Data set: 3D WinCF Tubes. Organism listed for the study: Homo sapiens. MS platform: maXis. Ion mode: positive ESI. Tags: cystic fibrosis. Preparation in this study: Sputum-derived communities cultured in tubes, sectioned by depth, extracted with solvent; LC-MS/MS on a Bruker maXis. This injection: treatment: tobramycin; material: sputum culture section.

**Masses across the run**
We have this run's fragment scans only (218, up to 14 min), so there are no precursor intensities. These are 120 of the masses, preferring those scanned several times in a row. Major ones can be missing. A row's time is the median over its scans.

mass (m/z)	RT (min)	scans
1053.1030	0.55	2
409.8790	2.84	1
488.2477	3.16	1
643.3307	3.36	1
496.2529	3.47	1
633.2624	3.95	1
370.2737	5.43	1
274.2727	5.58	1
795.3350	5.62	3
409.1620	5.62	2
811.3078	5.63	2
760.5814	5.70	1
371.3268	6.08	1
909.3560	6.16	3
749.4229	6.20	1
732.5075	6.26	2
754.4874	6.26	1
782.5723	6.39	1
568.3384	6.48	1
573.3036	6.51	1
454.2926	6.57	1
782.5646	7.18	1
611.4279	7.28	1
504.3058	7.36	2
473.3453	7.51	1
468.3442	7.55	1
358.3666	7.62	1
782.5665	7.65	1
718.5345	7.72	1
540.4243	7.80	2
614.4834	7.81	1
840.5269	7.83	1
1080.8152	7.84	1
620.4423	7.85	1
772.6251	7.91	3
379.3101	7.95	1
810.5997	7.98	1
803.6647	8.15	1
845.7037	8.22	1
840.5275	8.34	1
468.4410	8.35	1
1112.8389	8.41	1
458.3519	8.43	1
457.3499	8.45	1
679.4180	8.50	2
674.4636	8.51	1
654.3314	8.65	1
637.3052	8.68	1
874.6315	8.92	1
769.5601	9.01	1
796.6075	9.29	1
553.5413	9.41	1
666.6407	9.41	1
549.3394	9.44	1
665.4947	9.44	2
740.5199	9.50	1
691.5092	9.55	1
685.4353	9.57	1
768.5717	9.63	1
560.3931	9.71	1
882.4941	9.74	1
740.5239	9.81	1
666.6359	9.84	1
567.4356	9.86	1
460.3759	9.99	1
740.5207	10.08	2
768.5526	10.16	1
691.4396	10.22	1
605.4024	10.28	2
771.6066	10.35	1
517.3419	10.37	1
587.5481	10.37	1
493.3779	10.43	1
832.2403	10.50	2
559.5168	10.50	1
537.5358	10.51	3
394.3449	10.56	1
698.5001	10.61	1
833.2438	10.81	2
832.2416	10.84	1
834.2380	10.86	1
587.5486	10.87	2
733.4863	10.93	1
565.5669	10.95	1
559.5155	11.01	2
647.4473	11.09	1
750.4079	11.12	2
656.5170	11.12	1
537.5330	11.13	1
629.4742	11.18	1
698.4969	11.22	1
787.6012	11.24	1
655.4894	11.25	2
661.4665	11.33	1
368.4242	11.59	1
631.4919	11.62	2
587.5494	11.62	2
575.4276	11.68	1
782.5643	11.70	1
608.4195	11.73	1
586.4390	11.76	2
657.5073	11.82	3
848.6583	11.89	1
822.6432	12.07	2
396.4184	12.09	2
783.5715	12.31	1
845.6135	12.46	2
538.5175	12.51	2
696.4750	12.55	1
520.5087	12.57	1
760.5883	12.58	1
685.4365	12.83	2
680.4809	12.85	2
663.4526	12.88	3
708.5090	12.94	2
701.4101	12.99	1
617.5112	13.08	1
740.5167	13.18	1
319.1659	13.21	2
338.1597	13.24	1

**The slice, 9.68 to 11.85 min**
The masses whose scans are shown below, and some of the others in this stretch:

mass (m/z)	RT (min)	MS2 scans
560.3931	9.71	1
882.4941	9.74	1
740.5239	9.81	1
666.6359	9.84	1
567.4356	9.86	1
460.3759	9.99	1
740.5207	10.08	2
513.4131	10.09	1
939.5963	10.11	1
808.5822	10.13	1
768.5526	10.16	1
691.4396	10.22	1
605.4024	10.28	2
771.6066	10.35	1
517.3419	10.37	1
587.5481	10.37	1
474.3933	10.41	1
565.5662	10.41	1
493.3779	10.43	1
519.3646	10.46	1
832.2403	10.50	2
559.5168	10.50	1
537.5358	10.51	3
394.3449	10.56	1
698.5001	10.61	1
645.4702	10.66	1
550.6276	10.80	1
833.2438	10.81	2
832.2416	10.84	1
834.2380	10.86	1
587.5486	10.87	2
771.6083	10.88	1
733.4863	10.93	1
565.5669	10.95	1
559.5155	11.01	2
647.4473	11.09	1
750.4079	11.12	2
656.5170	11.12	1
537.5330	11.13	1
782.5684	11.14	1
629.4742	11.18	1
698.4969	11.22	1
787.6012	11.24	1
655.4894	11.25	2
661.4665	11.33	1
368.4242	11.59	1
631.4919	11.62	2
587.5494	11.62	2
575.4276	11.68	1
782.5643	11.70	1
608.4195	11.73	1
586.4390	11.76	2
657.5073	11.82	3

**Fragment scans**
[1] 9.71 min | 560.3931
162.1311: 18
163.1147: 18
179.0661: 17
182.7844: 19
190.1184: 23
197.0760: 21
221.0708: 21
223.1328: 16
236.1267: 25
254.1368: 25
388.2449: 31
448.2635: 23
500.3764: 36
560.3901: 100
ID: Ion C31H55NNaO6+, likely [M+Na]+ of C31H55NO6; structure open. A better scan would help confirm this.
Peak assignments: 179.0661 C8H12NaO3+ | 190.1184 C10H17NNaO+ | 197.0760 C8H14NaO4+ | 223.1328 C13H19O3+ | 388.2449 C21H35NNaO4+ | 448.2635 C23H39NNaO6+ | 560.3901 C31H55NNaO6+ (precursor)

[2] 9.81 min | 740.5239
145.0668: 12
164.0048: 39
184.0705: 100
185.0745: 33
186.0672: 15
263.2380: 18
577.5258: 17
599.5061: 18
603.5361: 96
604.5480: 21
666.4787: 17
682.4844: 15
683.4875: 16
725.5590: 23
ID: Best ion formula, uncertain: C41H75NO8P+.

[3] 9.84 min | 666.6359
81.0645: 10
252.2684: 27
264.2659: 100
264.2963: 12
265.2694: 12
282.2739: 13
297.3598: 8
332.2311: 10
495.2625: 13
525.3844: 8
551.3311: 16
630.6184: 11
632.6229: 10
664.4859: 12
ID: Likely the lipid Cer 42:1;O3 (C42H83NO4, [M+H]+).
Peak assignments: 252.2684 C17H34N+ | 264.2659 C18H34N+ | 630.6184 C42H80NO2+

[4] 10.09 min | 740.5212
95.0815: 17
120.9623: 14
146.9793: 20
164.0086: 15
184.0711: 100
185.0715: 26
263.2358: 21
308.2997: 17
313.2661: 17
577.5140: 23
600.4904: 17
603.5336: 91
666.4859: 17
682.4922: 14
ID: Best ion formula, uncertain: C41H75NO8P+. Class: Glycerophospholipids.
Peak assignments: 263.2358 C18H31O+ | 577.5140 C37H69O4+ | 603.5336 C39H71O4+

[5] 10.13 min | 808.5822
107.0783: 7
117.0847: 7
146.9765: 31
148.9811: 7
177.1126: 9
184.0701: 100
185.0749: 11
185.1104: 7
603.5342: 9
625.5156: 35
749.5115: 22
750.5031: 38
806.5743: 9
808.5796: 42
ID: Best ion formula, uncertain: C46H83NO8P+.

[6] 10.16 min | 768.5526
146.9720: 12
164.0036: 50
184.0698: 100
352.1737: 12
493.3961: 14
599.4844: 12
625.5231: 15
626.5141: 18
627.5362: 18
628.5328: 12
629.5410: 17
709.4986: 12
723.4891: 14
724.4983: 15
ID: Best ion formula, uncertain: C43H79NO8P+.

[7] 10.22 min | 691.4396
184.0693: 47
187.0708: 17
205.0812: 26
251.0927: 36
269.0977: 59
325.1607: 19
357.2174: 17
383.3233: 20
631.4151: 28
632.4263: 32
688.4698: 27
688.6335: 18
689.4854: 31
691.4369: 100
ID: Best ion formula, uncertain: C37H64NaO10+. A better scan would help confirm this.
Peak assignments: 187.0708 C10H12NaO2+ | 205.0812 C10H14NaO3+ | 251.0927 C13H15O5+ | 269.0977 C11H18NaO6+ | 631.4151 C35H60NaO8+ | 691.4369 C37H64NaO10+ (precursor)

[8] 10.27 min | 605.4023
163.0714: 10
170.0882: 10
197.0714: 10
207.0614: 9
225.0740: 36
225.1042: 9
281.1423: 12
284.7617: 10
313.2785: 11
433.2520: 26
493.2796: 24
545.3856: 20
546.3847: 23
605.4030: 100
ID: Best ion formula, uncertain: C33H58NaO8+. A better scan would help confirm this.

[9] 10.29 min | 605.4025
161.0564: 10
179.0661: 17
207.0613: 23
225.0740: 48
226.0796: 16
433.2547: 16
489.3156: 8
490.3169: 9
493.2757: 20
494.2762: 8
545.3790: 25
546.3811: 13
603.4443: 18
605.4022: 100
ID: Best ion formula, uncertain: C33H58NaO8+.
Peak assignments: 161.0564 C8H10NaO2+ | 179.0661 C8H12NaO3+ | 207.0613 C9H12NaO4+ | 433.2547 C23H38NaO6+ | 489.3156 C27H46NaO6+ | 493.2757 C25H42NaO8+ | 545.3790 C31H54NaO6+ | 605.4022 C33H58NaO8+ (precursor)

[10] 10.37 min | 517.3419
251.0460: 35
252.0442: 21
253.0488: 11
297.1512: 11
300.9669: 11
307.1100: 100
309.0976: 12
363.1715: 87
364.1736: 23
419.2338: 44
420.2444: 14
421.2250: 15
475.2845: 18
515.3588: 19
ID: Ion C31H50O4P+, likely [M+H]+ of C31H49O4P; structure open. A better scan would help confirm this.
Peak assignments: 251.0460 C12H12O4P+ | 307.1100 C16H20O4P+ | 363.1715 C20H28O4P+ | 419.2338 C24H36O4P+
Candidates for C31H49O4P [M+H]+, with the chance of each: 0.13 CC(C)OP(=O)(Oc1ccc(C(C)(C)C)cc1C(C)(C)C)Oc1ccc(C(C)(C)C)cc1C(C)(C)C (in silico) | 0.06 CCCOP(=O)(Oc1ccc(C(C)(C)C)cc1C(C)(C)C)Oc1ccc(C(C)(C)C)cc1C(C)(C)C (in silico) | 0.81 not listed

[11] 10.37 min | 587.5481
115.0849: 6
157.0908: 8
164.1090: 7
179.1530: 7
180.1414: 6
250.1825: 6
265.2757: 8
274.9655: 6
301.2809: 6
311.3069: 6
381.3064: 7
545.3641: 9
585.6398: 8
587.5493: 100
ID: Ion formula C36H72N2NaO2+; adduct and structure open. This ion alone may not settle the call.

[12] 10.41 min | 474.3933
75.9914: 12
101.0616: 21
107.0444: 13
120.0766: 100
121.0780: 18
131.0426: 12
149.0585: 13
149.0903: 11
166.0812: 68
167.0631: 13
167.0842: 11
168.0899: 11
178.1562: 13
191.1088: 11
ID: Ion formula C30H52NO3+; adduct and structure open. Some main peaks are unassigned, so the spectrum may be mixed.

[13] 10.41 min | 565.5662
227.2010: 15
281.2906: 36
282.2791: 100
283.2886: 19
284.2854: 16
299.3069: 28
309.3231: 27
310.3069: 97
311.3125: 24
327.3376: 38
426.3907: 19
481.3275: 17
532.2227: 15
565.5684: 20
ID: Best ion formula, uncertain: C36H73N2O2+.

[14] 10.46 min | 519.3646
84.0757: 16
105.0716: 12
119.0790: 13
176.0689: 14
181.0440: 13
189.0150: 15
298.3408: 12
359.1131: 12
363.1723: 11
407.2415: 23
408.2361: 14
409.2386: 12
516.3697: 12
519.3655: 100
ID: Best ion formula, uncertain: C29H52NaO6+. A better scan would help confirm this.

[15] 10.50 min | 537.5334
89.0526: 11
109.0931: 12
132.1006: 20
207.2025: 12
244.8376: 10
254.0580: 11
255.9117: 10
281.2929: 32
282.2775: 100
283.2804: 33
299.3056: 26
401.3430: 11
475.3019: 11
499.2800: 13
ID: Best ion formula, uncertain: C34H69N2O2+.
Peak assignments: 132.1006 C6H14NO2+ | 281.2929 C18H37N2+ | 282.2775 C18H36NO+ | 299.3056 C18H39N2O+
Candidates for C34H68N2O2 [M+H]+, with the chance of each: 0.20 N-[2-(hexadecanoylamino)ethyl]hexadecanamide, CCCCCCCCCCCCCCCC(=O)NCCNC(=O)CCCCCCCCCCCCCCC | 0.80 not listed

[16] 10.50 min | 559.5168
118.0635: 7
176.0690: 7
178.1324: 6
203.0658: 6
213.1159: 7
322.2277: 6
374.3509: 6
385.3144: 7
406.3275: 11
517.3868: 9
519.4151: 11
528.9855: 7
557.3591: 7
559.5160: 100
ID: Best ion formula, uncertain: C34H68N2NaO2+. This ion alone may not settle the call.

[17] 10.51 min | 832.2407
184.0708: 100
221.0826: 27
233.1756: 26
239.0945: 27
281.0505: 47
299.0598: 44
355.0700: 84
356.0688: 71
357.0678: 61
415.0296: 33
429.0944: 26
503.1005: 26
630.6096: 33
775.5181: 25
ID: No confident match or formula.

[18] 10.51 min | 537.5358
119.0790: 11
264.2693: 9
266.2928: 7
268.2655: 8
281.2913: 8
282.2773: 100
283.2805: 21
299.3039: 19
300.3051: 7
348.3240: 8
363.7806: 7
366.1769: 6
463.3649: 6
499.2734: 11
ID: Ion C34H69N2O2+, likely [M+H]+ of C34H68N2O2; structure open. Class: Fatty Acyls.
Peak assignments: 264.2693 C18H34N+ | 282.2773 C18H36NO+ | 299.3039 C18H39N2O+
Candidates for C34H68N2O2 [M+H]+, with the chance of each: 0.38 N-[2-(hexadecanoylamino)ethyl]hexadecanamide, CCCCCCCCCCCCCCCC(=O)NCCNC(=O)CCCCCCCCCCCCCCC | 0.05 2-hexyl-N-[2-(2-hexyldecanoylamino)ethyl]decanamide, CCCCCCCCC(CCCCCC)C(=O)NCCNC(=O)C(CCCCCC)CCCCCCCC | 0.57 not listed

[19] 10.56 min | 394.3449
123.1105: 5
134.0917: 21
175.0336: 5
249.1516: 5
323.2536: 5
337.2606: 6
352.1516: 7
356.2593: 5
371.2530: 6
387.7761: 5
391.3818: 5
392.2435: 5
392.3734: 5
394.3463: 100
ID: Best ion formula, uncertain: C28H44N+. A better scan would help confirm this.

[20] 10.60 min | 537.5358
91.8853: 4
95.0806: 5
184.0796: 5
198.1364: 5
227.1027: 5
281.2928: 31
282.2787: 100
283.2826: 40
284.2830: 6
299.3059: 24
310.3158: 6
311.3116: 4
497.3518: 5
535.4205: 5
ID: Tentatively N-[2-(hexadecanoylamino)ethyl]hexadecanamide, CCCCCCCCCCCCCCCC(=O)NCCNC(=O)CCCCCCCCCCCCCCC or a related isomer (C34H68N2O2, [M+H]+). Class: Fatty Acyls.
Peak assignments: 281.2928 C18H37N2+ | 282.2787 C18H36NO+ | 299.3059 C18H39N2O+

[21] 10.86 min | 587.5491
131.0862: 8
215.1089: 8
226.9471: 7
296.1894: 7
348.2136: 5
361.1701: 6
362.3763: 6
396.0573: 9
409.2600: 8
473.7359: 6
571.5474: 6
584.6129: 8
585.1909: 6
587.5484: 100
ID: Best ion formula, uncertain: C36H72N2NaO2+. This ion alone may not settle the call.

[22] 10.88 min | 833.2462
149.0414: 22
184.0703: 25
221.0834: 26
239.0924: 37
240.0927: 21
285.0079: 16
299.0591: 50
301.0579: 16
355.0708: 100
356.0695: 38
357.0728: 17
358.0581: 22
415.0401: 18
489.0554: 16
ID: Likely siloxane background ion. A better scan would help confirm this.

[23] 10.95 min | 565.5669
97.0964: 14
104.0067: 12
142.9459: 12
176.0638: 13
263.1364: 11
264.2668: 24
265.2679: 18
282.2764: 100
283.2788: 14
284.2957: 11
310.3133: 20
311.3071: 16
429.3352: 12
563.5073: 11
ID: Tentatively N-[2-(hexadecanoylamino)ethyl]octadecanamide, CCCCCCCCCCCCCCCCCC(=O)NCCNC(=O)CCCCCCCCCCCCCCC or a related isomer (C36H72N2O2, [M+H]+). A better scan would help confirm this.
Peak assignments: 264.2668 C18H34N+ | 282.2764 C18H36NO+ | 284.2957 C18H38NO+ | 311.3071 C19H39N2O+

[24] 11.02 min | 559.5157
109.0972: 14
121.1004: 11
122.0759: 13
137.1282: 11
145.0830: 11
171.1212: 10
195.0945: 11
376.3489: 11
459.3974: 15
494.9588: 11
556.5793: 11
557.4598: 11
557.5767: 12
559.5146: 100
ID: Ion formula C34H68N2NaO2+; adduct and structure open. This ion alone may not settle the call.

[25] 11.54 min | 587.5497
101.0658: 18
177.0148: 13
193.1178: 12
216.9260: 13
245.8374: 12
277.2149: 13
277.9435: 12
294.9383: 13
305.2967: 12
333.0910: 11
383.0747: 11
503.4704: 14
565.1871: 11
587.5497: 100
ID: Ion formula C36H72N2NaO2+; adduct and structure open. This ion alone may not settle the call.

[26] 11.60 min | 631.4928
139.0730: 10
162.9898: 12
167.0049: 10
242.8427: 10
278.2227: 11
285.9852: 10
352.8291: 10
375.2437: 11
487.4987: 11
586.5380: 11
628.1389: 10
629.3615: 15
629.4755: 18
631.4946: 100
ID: Best ion formula, uncertain: C39H67O6+. A better scan would help confirm this.

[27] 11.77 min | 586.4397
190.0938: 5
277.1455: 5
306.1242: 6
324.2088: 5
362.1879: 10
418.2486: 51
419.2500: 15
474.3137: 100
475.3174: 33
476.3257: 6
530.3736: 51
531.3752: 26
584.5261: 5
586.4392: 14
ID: Ion C36H61NO3P+, likely [M+H]+ of C36H60NO3P; structure open.
Peak assignments: 362.1879 C20H29NO3P+ | 418.2486 C24H37NO3P+ | 474.3137 C28H45NO3P+ | 476.3257 C28H47NO3P+ | 530.3736 C32H53NO3P+ | 586.4392 C36H61NO3P+ (precursor)
Candidates for C36H60NO3P [M+H]+, with the chance of each: 0.11 CCCCN(CCCC)P(=O)(Oc1ccc(C(C)(C)C)cc1C(C)(C)C)Oc1ccc(C(C)(C)C)cc1C(C)(C)C (in silico) | 0.03 CC(C)(C)c1cc(C(C)(C)C)c(OP(N)(=O)Oc2c(C(C)(C)C)cc(C(C)(C)C)cc2C(C)(C)C)c(C(C)(C)C)c1 (in silico) | 0.86 not listed

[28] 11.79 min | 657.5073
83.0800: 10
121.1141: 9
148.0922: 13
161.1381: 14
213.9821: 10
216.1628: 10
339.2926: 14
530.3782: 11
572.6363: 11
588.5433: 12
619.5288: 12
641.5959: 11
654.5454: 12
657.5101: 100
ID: Best ion formula, uncertain: C39H70NaO6+. This ion alone may not settle the call.

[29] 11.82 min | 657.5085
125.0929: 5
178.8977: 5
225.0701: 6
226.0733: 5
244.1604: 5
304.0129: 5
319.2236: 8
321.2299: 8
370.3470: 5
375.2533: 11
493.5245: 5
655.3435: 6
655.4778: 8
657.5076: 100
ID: Best ion formula, uncertain: C39H70NaO6+. This ion alone may not settle the call.

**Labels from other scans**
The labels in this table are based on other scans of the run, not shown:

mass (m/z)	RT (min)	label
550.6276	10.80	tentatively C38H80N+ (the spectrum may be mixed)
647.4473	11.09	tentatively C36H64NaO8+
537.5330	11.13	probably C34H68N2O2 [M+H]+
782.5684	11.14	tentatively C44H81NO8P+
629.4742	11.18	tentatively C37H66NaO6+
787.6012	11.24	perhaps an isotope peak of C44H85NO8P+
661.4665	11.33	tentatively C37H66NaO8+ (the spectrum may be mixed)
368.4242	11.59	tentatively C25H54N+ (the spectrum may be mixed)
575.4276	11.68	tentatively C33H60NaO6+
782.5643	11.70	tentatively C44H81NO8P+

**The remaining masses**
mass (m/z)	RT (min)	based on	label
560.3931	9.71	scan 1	probably C31H55NO6 [M+Na]+
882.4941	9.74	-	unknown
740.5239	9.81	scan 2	tentatively C41H75NO8P+
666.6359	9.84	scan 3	likely Cer 42:1;O3, C42H83NO4 [M+H]+
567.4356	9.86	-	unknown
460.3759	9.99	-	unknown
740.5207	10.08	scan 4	tentatively C41H75NO8P+
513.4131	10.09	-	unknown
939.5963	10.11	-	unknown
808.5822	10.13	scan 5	tentatively C46H83NO8P+
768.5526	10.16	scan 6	tentatively C43H79NO8P+
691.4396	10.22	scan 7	tentatively C37H64NaO10+
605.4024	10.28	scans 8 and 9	tentatively C33H58NaO8+
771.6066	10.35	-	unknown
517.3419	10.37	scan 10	probably C31H49O4P [M+H]+
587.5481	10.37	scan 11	probably C36H72N2NaO2+
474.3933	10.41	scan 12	probably C30H52NO3+ (the spectrum may be mixed)
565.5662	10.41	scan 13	tentatively C36H73N2O2+
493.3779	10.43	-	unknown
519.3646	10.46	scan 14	tentatively C29H52NaO6+
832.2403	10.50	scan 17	unknown
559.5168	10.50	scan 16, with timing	probably [M+Na]+ of the molecule that gives 537.5358 (tentatively N-[2-(hexadecanoylamino)ethyl]hexadecanamide or an isomer), usually a lab contaminant
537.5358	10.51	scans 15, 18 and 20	tentatively N-[2-(hexadecanoylamino)ethyl]hexadecanamide or an isomer, C34H68N2O2 [M+H]+, usually a lab contaminant
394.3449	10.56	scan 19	tentatively C28H44N+
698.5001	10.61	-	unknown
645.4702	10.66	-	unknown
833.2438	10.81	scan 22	probably a siloxane background ion
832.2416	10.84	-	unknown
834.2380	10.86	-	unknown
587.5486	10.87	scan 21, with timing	probably [M+Na]+ of the molecule that gives 565.5669 (tentatively N-[2-(hexadecanoylamino)ethyl]octadecanamide or an isomer), usually a lab contaminant
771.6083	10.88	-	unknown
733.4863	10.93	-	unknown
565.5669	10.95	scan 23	tentatively N-[2-(hexadecanoylamino)ethyl]octadecanamide or an isomer, C36H72N2O2 [M+H]+, usually a lab contaminant
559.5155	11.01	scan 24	probably C34H68N2NaO2+
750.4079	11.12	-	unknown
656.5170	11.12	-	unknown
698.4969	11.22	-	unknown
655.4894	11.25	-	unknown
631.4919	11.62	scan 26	tentatively C39H67O6+
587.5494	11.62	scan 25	probably C36H72N2NaO2+
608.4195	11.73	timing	probably [M+Na]+ of the molecule that gives 586.4390 (C36H60NO3P)
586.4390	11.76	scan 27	probably C36H60NO3P [M+H]+
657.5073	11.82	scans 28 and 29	tentatively C39H70NaO6+

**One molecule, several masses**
- At 10.51 min, 2 masses probably come from one molecule, tentatively N-[2-(hexadecanoylamino)ethyl]hexadecanamide or an isomer (C34H68N2O2), usually a lab contaminant: 537.5358 [M+H]+ and 559.5168 [M+Na]+.
- At 10.95 min, 2 masses probably come from one molecule, tentatively N-[2-(hexadecanoylamino)ethyl]octadecanamide or an isomer (C36H72N2O2), usually a lab contaminant: 565.5669 [M+H]+ and 587.5486 [M+Na]+.
- At 11.76 min, 2 masses probably come from one molecule, C36H60NO3P: 586.4390 [M+H]+ and 608.4195 [M+Na]+.